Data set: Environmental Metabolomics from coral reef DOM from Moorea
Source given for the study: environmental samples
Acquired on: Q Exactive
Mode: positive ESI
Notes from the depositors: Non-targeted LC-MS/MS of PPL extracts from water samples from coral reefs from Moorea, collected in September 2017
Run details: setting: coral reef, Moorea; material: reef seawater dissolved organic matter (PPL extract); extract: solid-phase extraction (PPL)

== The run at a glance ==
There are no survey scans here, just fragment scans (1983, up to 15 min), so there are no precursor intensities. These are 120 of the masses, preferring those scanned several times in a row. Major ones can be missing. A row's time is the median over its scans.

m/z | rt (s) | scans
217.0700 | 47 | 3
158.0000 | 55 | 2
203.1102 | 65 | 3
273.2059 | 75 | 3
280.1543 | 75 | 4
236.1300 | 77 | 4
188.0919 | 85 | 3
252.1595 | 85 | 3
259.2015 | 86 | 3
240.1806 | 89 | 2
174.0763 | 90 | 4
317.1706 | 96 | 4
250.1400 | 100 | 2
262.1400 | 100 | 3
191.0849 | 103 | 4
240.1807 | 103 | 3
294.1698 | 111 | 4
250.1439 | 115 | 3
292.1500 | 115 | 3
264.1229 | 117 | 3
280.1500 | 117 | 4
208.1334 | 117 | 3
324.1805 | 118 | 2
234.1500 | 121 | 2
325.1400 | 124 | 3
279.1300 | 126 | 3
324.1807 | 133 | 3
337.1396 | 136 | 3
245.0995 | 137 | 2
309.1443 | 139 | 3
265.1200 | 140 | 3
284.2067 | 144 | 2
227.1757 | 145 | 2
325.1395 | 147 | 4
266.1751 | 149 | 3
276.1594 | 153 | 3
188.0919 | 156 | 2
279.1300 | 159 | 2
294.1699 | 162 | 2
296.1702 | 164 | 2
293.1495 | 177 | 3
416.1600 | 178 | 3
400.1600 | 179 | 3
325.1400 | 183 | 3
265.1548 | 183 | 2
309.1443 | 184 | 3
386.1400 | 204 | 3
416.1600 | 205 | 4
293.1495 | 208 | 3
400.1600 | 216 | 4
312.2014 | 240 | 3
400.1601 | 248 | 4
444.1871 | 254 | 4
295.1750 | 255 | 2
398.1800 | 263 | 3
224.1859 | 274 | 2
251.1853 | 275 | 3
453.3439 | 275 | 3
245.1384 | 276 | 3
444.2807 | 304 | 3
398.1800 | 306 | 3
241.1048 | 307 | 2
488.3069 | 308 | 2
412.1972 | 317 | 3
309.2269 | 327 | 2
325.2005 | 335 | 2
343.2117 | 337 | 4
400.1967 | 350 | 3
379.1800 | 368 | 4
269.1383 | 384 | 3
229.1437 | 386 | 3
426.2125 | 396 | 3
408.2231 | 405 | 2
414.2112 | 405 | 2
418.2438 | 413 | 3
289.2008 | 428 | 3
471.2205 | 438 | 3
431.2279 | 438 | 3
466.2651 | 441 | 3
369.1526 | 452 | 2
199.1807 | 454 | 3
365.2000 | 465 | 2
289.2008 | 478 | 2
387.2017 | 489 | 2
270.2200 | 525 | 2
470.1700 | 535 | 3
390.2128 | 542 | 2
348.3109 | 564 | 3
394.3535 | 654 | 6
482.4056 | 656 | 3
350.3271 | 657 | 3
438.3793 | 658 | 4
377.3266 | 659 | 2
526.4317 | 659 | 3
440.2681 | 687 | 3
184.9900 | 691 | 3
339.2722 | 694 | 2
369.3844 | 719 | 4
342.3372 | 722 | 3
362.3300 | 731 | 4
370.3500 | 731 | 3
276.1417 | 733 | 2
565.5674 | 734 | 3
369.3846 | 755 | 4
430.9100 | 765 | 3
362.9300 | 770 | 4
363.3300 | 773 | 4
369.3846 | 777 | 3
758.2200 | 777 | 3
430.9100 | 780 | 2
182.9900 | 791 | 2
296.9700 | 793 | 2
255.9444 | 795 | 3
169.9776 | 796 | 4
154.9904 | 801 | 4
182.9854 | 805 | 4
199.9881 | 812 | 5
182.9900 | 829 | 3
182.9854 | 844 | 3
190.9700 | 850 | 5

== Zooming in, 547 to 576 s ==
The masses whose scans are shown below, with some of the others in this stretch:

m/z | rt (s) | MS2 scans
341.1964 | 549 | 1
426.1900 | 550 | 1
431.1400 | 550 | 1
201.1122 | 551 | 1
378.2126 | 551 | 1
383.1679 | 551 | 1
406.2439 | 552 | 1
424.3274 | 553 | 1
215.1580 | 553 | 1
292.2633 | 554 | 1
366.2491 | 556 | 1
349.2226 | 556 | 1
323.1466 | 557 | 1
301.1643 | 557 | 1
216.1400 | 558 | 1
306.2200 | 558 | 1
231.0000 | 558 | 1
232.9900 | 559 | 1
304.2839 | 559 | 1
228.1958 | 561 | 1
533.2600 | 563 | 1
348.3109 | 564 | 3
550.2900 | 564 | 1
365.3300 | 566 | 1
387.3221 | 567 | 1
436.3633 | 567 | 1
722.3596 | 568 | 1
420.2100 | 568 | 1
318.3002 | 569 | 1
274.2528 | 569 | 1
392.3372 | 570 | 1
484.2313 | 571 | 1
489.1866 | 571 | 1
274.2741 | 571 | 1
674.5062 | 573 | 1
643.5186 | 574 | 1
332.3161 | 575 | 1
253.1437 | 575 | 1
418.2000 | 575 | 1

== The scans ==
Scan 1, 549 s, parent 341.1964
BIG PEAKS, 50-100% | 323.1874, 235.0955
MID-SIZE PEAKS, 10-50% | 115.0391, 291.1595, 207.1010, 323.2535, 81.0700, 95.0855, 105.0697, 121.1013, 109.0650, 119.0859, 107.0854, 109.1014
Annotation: Ion C18H29O6+, likely [M+H]+ of C18H28O6; structure open. Estimated probability 0.92.
Fragment ions: 291.1595 C17H23O4+ | 207.1010 C12H15O3+ | 121.1013 C9H13+ | 119.0859 C9H11+ | 115.0391 C5H7O3+ | 109.1014 C8H13+ | 109.0650 C7H9O+ | 107.0854 C8H11+ | 105.0697 C8H9+ | 95.0855 C7H11+ | 81.0700 C6H9+

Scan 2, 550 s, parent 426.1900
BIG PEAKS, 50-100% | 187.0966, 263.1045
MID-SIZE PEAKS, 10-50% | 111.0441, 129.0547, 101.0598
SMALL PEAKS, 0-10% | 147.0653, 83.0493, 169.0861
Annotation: Tentative composition C18H33ClNO8+. Another ion of the same compound would help confirm this. Estimated probability 0.60.
Fragment ions: 263.1045 C12H20ClO4+ | 187.0966 C9H15O4+ | 147.0653 C6H11O4+ | 129.0547 C6H9O3+ | 111.0441 C6H7O2+ | 101.0598 C5H9O2+ | 83.0493 C5H7O+

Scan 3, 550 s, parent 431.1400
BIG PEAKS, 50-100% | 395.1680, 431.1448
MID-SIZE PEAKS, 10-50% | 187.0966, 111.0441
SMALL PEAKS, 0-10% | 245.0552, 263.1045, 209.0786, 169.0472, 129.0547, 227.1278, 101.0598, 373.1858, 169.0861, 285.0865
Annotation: Low-mass fragments fit 129.0547 C6H9O3+, 111.0441 C6H7O2+, 101.0598 C5H9O2+. No formula scored well. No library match.

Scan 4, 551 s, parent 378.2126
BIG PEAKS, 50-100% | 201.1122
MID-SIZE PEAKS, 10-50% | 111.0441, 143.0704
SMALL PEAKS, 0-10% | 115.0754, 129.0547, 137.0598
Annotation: Ion C17H32NO8+, likely [M+NH4]+ of C17H28O8; structure open. Estimated probability 1.00.
Fragment ions: 201.1122 C10H17O4+ | 143.0704 C7H11O3+ | 115.0754 C6H11O2+ | 111.0441 C6H7O2+

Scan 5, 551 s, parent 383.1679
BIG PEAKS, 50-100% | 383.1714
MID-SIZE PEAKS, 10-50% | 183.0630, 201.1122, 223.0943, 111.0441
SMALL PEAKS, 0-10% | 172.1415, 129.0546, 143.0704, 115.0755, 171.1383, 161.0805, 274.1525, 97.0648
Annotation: Appears at about the same time as scan 4, and the two masses fit one molecule, C17H28O8, as [M+NH4]+ there and [M+Na]+ here. Going by this scan only: Low-mass fragments fit 171.1383 C10H19O2+, 143.0704 C7H11O3+, 129.0546 C6H9O3+, 115.0755 C6H11O2+, 111.0441 C6H7O2+. Candidate ion formulas, none certain: C17H28NaO8+, score 0.26. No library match.

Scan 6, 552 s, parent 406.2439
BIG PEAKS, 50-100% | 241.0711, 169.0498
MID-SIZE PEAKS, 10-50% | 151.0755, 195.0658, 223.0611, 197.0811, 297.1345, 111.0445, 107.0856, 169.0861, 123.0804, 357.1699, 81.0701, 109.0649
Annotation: Ion C19H36NO8+, likely [M+NH4]+ of C19H32O8; structure open. This scan alone may not settle the call. Estimated probability 0.92.
Fragment ions: 223.0611 C11H11O5+ | 197.0811 C10H13O4+ | 195.0658 C10H11O4+ | 169.0861 C9H13O3+ | 169.0498 C8H9O4+ | 151.0755 C9H11O2+ | 123.0804 C8H11O+ | 111.0445 C6H7O2+ | 109.0649 C7H9O+ | 107.0856 C8H11+ | 81.0701 C6H9+

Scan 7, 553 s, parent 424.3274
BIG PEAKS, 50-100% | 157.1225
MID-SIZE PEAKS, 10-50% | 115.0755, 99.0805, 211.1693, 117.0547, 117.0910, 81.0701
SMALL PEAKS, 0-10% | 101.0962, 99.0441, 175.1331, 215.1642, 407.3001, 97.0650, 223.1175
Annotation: Ion C21H46NO7+, likely [M+NH4]+ of C21H42O7; structure open. Estimated probability 0.95. Likely class: Organooxygen compounds.
Possible structures for C21H42O7 [M+NH4]+ (probability): C=CCOCC(C)OCC(C)OCC(C)OCC(C)OCC(C)OCC(C)O 41% | other 59%
Fragment ions: 407.3001 C21H43O7+ (loss of NH3) | 223.1175 C9H19O6+ | 215.1642 C12H23O3+ | 211.1693 C13H23O2+ | 175.1331 C9H19O3+ | 157.1225 C9H17O2+ | 117.0910 C6H13O2+ | 117.0547 C5H9O3+ | 115.0755 C6H11O2+ | 101.0962 C6H13O+ | 99.0805 C6H11O+ | 99.0441 C5H7O2+ | 97.0650 C6H9O+ | 81.0701 C6H9+

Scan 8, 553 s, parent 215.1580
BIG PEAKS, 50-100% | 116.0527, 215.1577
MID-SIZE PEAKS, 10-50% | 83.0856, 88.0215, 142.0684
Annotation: Ion C11H23N2S+, likely [M+H]+ of C11H22N2S; structure open. Estimated probability 0.95.
Fragment ions: 215.1577 C11H23N2S+ precursor | 142.0684 C7H12NS+ (loss of C4H11N) | 116.0527 C5H10NS+ (loss of C6H13N) | 88.0215 C3H6NS+ | 83.0856 C6H11+

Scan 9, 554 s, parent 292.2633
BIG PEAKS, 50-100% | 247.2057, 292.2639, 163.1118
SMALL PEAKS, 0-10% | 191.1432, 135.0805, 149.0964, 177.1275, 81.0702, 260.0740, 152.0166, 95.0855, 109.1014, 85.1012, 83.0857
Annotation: Ion formula C19H34NO+; adduct and structure open. Estimated probability 1.00. Likely class: Benzene and substituted derivatives.
Fragment ions: 292.2639 C19H34NO+ precursor | 247.2057 C17H27O+ (loss of C2H7N) | 191.1432 C13H19O+ | 177.1275 C12H17O+ | 163.1118 C11H15O+ | 149.0964 C10H13O+ | 135.0805 C9H11O+ | 109.1014 C8H13+ | 95.0855 C7H11+ | 81.0702 C6H9+

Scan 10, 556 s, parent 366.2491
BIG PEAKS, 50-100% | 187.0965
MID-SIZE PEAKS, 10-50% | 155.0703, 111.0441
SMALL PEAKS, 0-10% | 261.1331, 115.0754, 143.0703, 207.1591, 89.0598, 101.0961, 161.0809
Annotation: Ion C17H36NO7+, likely [M+NH4]+ of C17H32O7; structure open. Estimated probability 0.99.
Possible structures for C17H32O7 [M+NH4]+ (probability): CCCCOCCOCCOCCOC(=O)CCCCC(=O)OC (in silico) 15% | other 85%
Fragment ions: 207.1591 C10H23O4+ | 187.0965 C9H15O4+ | 155.0703 C8H11O3+ | 143.0703 C7H11O3+ | 115.0754 C6H11O2+ | 111.0441 C6H7O2+ | 89.0598 C4H9O2+

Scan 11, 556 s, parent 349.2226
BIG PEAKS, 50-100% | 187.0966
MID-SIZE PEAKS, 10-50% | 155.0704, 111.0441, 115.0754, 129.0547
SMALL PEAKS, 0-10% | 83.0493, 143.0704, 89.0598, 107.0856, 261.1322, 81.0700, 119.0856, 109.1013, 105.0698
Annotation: Elutes with scan 10, and the two masses fit one molecule, C17H32O7, as [M+NH4]+ there and [M+H]+ here. The ion is then C17H33O7+.
Fragment ions: 187.0966 C9H15O4+ | 155.0704 C8H11O3+ | 143.0704 C7H11O3+ | 129.0547 C6H9O3+ | 119.0856 C9H11+ | 115.0754 C6H11O2+ | 111.0441 C6H7O2+ | 109.1013 C8H13+ | 107.0856 C8H11+ | 105.0698 C8H9+ | 89.0598 C4H9O2+ | 83.0493 C5H7O+ | 81.0700 C6H9+

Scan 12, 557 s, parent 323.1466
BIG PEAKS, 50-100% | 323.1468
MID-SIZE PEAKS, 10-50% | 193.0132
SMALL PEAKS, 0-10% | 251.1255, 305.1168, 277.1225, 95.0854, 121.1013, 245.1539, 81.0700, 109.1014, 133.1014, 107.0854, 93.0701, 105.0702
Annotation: Tentative composition C15H24NaO6+. This scan alone may not settle the call. Estimated probability 0.80.
Fragment ions: 323.1468 C15H24NaO6+ precursor | 251.1255 C12H20NaO4+ (loss of C3H4O2) | 133.1014 C10H13+ | 121.1013 C9H13+ | 109.1014 C8H13+ | 107.0854 C8H11+ | 105.0702 C8H9+ | 95.0854 C7H11+ | 93.0701 C7H9+ | 81.0700 C6H9+

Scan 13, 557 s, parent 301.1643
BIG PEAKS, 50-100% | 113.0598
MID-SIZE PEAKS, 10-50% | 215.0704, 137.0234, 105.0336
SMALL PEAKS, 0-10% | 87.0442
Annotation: Tentative composition C15H25O6+. Another ion of the same compound would help confirm this. Estimated probability 0.69.
Fragment ions: 137.0234 C7H5O3+ | 113.0598 C6H9O2+ | 105.0336 C7H5O+ | 87.0442 C4H7O2+

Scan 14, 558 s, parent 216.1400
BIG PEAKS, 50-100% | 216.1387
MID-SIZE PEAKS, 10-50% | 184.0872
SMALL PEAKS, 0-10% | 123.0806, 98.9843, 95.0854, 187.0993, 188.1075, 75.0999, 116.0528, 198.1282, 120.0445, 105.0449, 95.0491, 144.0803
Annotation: Ion C14H18NO+, likely [M+H]+ of C14H17NO; structure open.

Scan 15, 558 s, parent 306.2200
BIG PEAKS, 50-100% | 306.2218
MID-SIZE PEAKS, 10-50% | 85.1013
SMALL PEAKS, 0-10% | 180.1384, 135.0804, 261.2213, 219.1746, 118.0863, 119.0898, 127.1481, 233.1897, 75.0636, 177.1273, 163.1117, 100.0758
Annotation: Low-mass fragments fit 127.1481 C9H19+, 118.0863 C5H12NO2+, 100.0758 C5H10NO+, 85.1013 C6H13+. No formula scored well. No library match.

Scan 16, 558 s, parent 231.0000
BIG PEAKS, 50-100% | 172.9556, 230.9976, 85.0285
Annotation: Ion C10H9Cl2O2+, likely [M+H]+ of C10H8Cl2O2; structure open. Estimated probability 0.78.
Possible structures for C10H8Cl2O2 [M+H]+ (probability): 1-(2,4-dichlorophenyl)butane-1,3-dione, CC(=O)CC(=O)c1ccc(Cl)cc1Cl 6% | 1-(2,6-dichlorophenyl)butane-1,3-dione, CC(=O)CC(=O)c1c(Cl)cccc1Cl 5% | other 89%
Fragment ions: 230.9976 C10H9Cl2O2+ precursor | 172.9556 C7H3Cl2O+ (loss of C3H6O) | 85.0285 C4H5O2+

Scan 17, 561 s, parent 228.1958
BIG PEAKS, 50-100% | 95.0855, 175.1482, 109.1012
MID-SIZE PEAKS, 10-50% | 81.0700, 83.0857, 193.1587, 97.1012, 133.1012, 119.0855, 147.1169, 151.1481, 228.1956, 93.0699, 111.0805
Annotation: Ion formula C13H26NO2+; adduct and structure open. Estimated probability 1.00. Likely class: Fatty Acyls.
Fragment ions: 228.1956 C13H26NO2+ precursor | 193.1587 C13H21O+ (loss of H2O + NH3) | 175.1482 C13H19+ (loss of 2 H2O + NH3) | 151.1481 C11H19+ (loss of C2H7NO2) | 147.1169 C11H15+ | 133.1012 C10H13+ | 119.0855 C9H11+ | 111.0805 C7H11O+ | 109.1012 C8H13+ | 97.1012 C7H13+ | 95.0855 C7H11+ | 93.0699 C7H9+ | 83.0857 C6H11+ | 81.0700 C6H9+

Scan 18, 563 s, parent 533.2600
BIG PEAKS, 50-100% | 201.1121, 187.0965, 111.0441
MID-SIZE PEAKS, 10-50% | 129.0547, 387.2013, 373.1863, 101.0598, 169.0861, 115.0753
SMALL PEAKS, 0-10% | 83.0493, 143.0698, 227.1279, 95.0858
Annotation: Ion C25H41O12+, likely [M+H]+ of C25H40O12; structure open. Estimated probability 0.86.
Fragment ions: 387.2013 C19H31O8+ | 373.1863 C18H29O8+ | 227.1279 C12H19O4+ | 201.1121 C10H17O4+ | 187.0965 C9H15O4+ | 169.0861 C9H13O3+ | 143.0698 C7H11O3+ | 129.0547 C6H9O3+ | 115.0753 C6H11O2+ | 111.0441 C6H7O2+ | 101.0598 C5H9O2+ | 95.0858 C7H11+ | 83.0493 C5H7O+

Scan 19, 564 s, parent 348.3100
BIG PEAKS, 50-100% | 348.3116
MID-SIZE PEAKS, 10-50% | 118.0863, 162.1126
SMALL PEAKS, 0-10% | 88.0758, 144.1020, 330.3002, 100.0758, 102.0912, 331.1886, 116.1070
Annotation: Ion C19H42NO4+, likely [M+H]+ of C19H41NO4; structure open. Estimated probability 0.98. Likely class: Organooxygen compounds.
Possible structures for C19H41NO4 [M+H]+ (probability): 1-[bis(2-hydroxyethyl)amino]-3-dodecoxypropan-2-ol, CCCCCCCCCCCCOCC(O)CN(CCO)CCO 47% | other 53%
Fragment ions: 348.3116 C19H42NO4+ precursor | 330.3002 C19H40NO3+ (loss of H2O) | 162.1126 C7H16NO3+ | 144.1020 C7H14NO2+ | 118.0863 C5H12NO2+ | 102.0912 C5H12NO+ | 100.0758 C5H10NO+ | 88.0758 C4H10NO+

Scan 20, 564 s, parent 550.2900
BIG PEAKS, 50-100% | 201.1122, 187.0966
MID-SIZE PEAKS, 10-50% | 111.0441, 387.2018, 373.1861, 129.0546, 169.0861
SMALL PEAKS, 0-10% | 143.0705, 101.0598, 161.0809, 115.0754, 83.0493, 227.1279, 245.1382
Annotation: Low-mass fragments fit 169.0861 C9H13O3+, 161.0809 C7H13O4+, 143.0705 C7H11O3+, 129.0546 C6H9O3+, 115.0754 C6H11O2+, 111.0441 C6H7O2+, 101.0598 C5H9O2+. Candidate ion formulas, none certain: C27H46NNaO7P+, score 0.12. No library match.

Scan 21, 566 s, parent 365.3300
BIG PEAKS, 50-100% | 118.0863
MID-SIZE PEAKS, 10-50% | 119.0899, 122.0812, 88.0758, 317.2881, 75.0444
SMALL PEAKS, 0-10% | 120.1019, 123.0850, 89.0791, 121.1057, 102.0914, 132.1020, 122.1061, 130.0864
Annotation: Low-mass fragments fit 132.1020 C6H14NO2+, 122.0812 C4H12NO3+, 120.1019 C5H14NO2+, 118.0863 C5H12NO2+, 102.0914 C5H12NO+, 88.0758 C4H10NO+, 75.0444 C3H7O2+. No formula scored well. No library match.

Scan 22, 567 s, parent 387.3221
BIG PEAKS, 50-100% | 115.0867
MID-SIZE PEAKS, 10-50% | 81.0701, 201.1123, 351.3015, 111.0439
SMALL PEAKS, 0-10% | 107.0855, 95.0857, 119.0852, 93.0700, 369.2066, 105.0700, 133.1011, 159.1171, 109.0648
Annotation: [M+H]+ of C21H42N2O4; a weak lead is 3-hydroxyhexadecanoyl ornithine, CCCCCCCCCCCCCC(O)CC(=O)NC(CCCN)C(=O)O or something close to it. Estimated probability 0.57. Likely class: Carboxylic acids and derivatives.
Fragment ions: 351.3015 C21H39N2O2+ (loss of 2 H2O) | 201.1123 C10H17O4+ | 159.1171 C12H15+ | 133.1011 C10H13+ | 119.0852 C9H11+ | 115.0867 C5H11N2O+ | 111.0439 C6H7O2+ | 109.0648 C7H9O+ | 107.0855 C8H11+ | 105.0700 C8H9+ | 95.0857 C7H11+ | 93.0700 C7H9+ | 81.0701 C6H9+

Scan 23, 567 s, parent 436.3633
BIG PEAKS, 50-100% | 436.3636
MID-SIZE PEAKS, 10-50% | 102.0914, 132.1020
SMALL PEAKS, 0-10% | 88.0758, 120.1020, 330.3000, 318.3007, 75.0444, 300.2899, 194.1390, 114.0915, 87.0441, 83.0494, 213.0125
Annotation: Tentative composition C23H50NO6+. Another ion of the same compound would help confirm this. Estimated probability 0.63.
Fragment ions: 436.3636 C23H50NO6+ precursor | 330.3000 C19H40NO3+ | 318.3007 C18H40NO3+ | 300.2899 C18H38NO2+ | 194.1390 C8H20NO4+ | 132.1020 C6H14NO2+ | 120.1020 C5H14NO2+ | 114.0915 C6H12NO+ | 102.0914 C5H12NO+ | 88.0758 C4H10NO+ | 87.0441 C4H7O2+ | 83.0494 C5H7O+ | 75.0444 C3H7O2+

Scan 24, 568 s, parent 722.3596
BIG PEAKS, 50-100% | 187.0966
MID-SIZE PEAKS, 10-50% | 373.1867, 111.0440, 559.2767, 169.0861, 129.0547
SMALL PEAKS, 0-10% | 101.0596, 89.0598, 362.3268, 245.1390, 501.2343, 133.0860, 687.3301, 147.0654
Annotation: Ion C33H56NO16+, likely [M+NH4]+ of C33H52O16; structure open. Estimated probability 0.81. Likely class: Carboxylic acids and derivatives.
Fragment ions: 559.2767 C27H43O12+ | 501.2343 C24H37O11+ | 373.1867 C18H29O8+ | 362.3268 C20H44NO4+ | 245.1390 C12H21O5+ | 187.0966 C9H15O4+ | 169.0861 C9H13O3+ | 133.0860 C6H13O3+ | 129.0547 C6H9O3+ | 111.0440 C6H7O2+ | 101.0596 C5H9O2+ | 89.0598 C4H9O2+

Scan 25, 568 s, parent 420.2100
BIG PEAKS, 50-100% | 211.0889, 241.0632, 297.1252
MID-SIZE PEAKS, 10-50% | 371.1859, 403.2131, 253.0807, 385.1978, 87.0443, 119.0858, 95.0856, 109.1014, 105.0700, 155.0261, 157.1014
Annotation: Low-mass fragments fit 157.1014 C12H13+, 119.0858 C9H11+, 109.1014 C8H13+, 105.0700 C8H9+, 95.0856 C7H11+, 87.0443 C4H7O2+. No formula scored well. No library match.

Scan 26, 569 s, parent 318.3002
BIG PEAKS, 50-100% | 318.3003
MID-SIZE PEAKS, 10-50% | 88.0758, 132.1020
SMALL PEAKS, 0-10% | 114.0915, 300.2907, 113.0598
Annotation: Ion formula C18H40NO3+; adduct and structure open. Estimated probability 1.00. Likely class: Organooxygen compounds.
Fragment ions: 318.3003 C18H40NO3+ precursor | 300.2907 C18H38NO2+ (loss of H2O) | 132.1020 C6H14NO2+ | 114.0915 C6H12NO+ | 113.0598 C6H9O2+ | 88.0758 C4H10NO+

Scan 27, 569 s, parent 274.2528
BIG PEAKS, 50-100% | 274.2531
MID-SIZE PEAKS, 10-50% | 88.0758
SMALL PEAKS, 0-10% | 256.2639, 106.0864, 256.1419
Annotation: No formula scored well. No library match.

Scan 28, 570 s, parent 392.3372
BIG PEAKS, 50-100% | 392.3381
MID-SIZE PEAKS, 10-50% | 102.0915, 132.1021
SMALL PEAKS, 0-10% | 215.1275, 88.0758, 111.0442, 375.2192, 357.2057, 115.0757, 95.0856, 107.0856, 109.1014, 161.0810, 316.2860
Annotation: Tentative composition C21H46NO5+. Another ion of the same compound would help confirm this. Estimated probability 0.69.
Fragment ions: 392.3381 C21H46NO5+ precursor | 215.1275 C11H19O4+ | 161.0810 C7H13O4+ | 132.1021 C6H14NO2+ | 115.0757 C6H11O2+ | 111.0442 C6H7O2+ | 109.1014 C8H13+ | 107.0856 C8H11+ | 102.0915 C5H12NO+ | 95.0856 C7H11+ | 88.0758 C4H10NO+

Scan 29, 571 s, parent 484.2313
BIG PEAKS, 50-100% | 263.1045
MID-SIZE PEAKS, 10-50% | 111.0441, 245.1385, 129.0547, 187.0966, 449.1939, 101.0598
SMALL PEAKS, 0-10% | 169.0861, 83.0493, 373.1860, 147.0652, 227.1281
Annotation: Tentative composition C22H39KNO8+. Another ion of the same compound would help confirm this. Estimated probability 0.74.
Fragment ions: 449.1939 C22H34KO7+ (loss of H2O + NH3) | 373.1860 C18H29O8+ | 263.1045 C13H20KO3+ | 245.1385 C12H21O5+ | 227.1281 C12H19O4+ | 187.0966 C9H15O4+ | 169.0861 C9H13O3+ | 147.0652 C6H11O4+ | 129.0547 C6H9O3+ | 111.0441 C6H7O2+ | 101.0598 C5H9O2+ | 83.0493 C5H7O+

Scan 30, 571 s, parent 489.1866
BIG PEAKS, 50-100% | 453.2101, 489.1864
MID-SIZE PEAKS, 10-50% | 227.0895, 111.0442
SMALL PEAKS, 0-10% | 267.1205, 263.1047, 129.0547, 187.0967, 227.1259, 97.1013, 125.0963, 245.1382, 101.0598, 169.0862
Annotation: Ion C21H35ClNaO9+, likely [M+Na]+ of C21H35ClO9; structure open. Estimated probability 0.75.
Fragment ions: 489.1864 C21H35ClNaO9+ precursor | 453.2101 C21H34NaO9+ (loss of HCl) | 267.1205 C12H20NaO5+ | 245.1382 C12H21O5+ | 227.1259 C10H20NaO4+ | 227.0895 C9H16NaO5+ | 187.0967 C9H15O4+ | 169.0862 C9H13O3+ | 129.0547 C6H9O3+ | 125.0963 C8H13O+ | 111.0442 C6H7O2+ | 101.0598 C5H9O2+ | 97.1013 C7H13+

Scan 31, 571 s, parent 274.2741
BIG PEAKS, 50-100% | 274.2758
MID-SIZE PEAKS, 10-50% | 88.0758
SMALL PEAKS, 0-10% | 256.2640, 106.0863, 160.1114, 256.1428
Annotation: Ion C16H36NO2+, likely [M+H]+ of C16H35NO2; structure open. Estimated probability 0.97.
Possible structures (probability): Lauryldiethanolamine, CCCCCCCCCCCCN(CCO)CCO as [M+H]+ 32% | Palmitic acid, CCCCCCCCCCCCCCCC(=O)O as [M+NH4]+ 11% | other 57%
Fragment ions: 274.2758 C16H36NO2+ precursor | 256.2640 C16H34NO+ (loss of H2O) | 106.0863 C4H12NO2+ | 88.0758 C4H10NO+

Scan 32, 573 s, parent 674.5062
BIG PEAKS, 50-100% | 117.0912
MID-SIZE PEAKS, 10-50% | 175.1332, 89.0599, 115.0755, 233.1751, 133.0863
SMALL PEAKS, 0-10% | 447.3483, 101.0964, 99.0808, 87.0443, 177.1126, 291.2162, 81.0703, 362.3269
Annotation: [M+NH4]+ of C33H68O12; best candidate, uncertain: PPG (11), CC(O)COC(C)COC(C)COC(C)COC(C)COC(C)COC(C)COC(C)COC(C)COC(C)COC(C)CO. Estimated probability 0.70. Likely class: Organooxygen compounds.
Possible structures for C33H68O12 [M+NH4]+ (probability): PPG (11), CC(O)COC(C)COC(C)COC(C)COC(C)COC(C)COC(C)COC(C)COC(C)COC(C)COC(C)CO 70% | other 30%
Fragment ions: 291.2162 C15H31O5+ | 233.1751 C12H25O4+ | 177.1126 C8H17O4+ | 175.1332 C9H19O3+ | 133.0863 C6H13O3+ | 117.0912 C6H13O2+ | 115.0755 C6H11O2+ | 101.0964 C6H13O+ | 99.0808 C6H11O+ | 89.0599 C4H9O2+ | 87.0443 C4H7O2+

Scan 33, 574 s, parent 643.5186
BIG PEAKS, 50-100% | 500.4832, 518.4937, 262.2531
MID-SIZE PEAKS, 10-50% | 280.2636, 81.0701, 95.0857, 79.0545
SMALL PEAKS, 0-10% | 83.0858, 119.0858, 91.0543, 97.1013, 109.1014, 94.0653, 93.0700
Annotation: Ion C36H72N2O5P+, likely [M+H]+ of C36H71N2O5P; structure open. Estimated probability 0.71.
Possible structures for C36H71N2O5P [M+H]+ (probability): CCCCCCCCCC=CCCC=CC(O)C(COP(=O)(O)CCN)NC(=O)CCCCCCCCCCCCCCC 46% | other 54%
Fragment ions: 518.4937 C34H64NO2+ | 500.4832 C34H62NO+ | 280.2636 C18H34NO+ | 262.2531 C18H32N+ | 119.0858 C9H11+ | 109.1014 C8H13+ | 97.1013 C7H13+ | 95.0857 C7H11+ | 94.0653 C6H8N+ | 93.0700 C7H9+ | 91.0543 C7H7+ | 83.0858 C6H11+ | 81.0701 C6H9+ | 79.0545 C6H7+

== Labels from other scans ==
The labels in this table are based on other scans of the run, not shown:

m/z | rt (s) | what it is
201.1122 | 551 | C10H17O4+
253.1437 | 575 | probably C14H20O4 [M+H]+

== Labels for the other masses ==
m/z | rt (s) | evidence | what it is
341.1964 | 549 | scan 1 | probably C18H28O6 [M+H]+
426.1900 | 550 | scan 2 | tentatively C18H33ClNO8+
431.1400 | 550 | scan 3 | unassigned
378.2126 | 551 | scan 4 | probably C17H28O8 [M+NH4]+
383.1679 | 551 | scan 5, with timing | probably [M+Na]+ of the molecule that gives 378.2126 (C17H28O8)
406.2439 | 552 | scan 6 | probably C19H32O8 [M+NH4]+
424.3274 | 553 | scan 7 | probably C21H42O7 [M+NH4]+
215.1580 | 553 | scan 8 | probably C11H22N2S [M+H]+
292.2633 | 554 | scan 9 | C19H34NO+
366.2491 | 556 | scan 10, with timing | probably [M+NH4]+ of the molecule that gives 349.2226 (C17H32O7)
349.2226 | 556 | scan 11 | probably C17H32O7 [M+H]+
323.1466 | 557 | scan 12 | tentatively C15H24NaO6+
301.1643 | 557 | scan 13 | tentatively C15H25O6+
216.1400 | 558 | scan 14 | probably C14H17NO [M+H]+
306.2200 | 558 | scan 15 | unassigned
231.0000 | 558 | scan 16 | probably C10H8Cl2O2 [M+H]+
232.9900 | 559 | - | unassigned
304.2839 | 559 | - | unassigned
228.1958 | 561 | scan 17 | C13H26NO2+
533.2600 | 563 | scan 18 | probably C25H40O12 [M+H]+
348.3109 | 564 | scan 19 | probably C19H41NO4 [M+H]+
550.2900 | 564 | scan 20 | unassigned
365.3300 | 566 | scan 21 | unassigned
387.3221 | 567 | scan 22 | tentatively 3-hydroxyhexadecanoyl ornithine or an isomer, C21H42N2O4 [M+H]+
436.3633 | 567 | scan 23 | tentatively C23H50NO6+
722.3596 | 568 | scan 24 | probably C33H52O16 [M+NH4]+
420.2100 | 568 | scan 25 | unassigned
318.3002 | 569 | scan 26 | C18H40NO3+
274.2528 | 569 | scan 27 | unassigned
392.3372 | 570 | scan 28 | tentatively C21H46NO5+
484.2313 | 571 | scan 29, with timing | tentatively C22H39KNO8+, though it may just be [M+NH4]+ of the molecule that gives 489.1866 (C21H35ClO9)
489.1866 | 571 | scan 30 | probably C21H35ClO9 [M+Na]+
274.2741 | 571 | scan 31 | probably C16H35NO2 [M+H]+
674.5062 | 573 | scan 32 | tentatively PPG (11), C33H68O12 [M+NH4]+, usually a lab contaminant
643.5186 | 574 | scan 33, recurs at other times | probably C36H71N2O5P [M+H]+ (perhaps background, or a peak's tail)
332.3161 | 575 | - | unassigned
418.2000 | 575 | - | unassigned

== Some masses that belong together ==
- At 551 s, 2 masses probably come from one molecule, C17H28O8: 378.2126 [M+NH4]+ and 383.1679 [M+Na]+.
- At 556 s, 2 masses probably come from one molecule, C17H32O7: 349.2226 [M+H]+ and 366.2491 [M+NH4]+.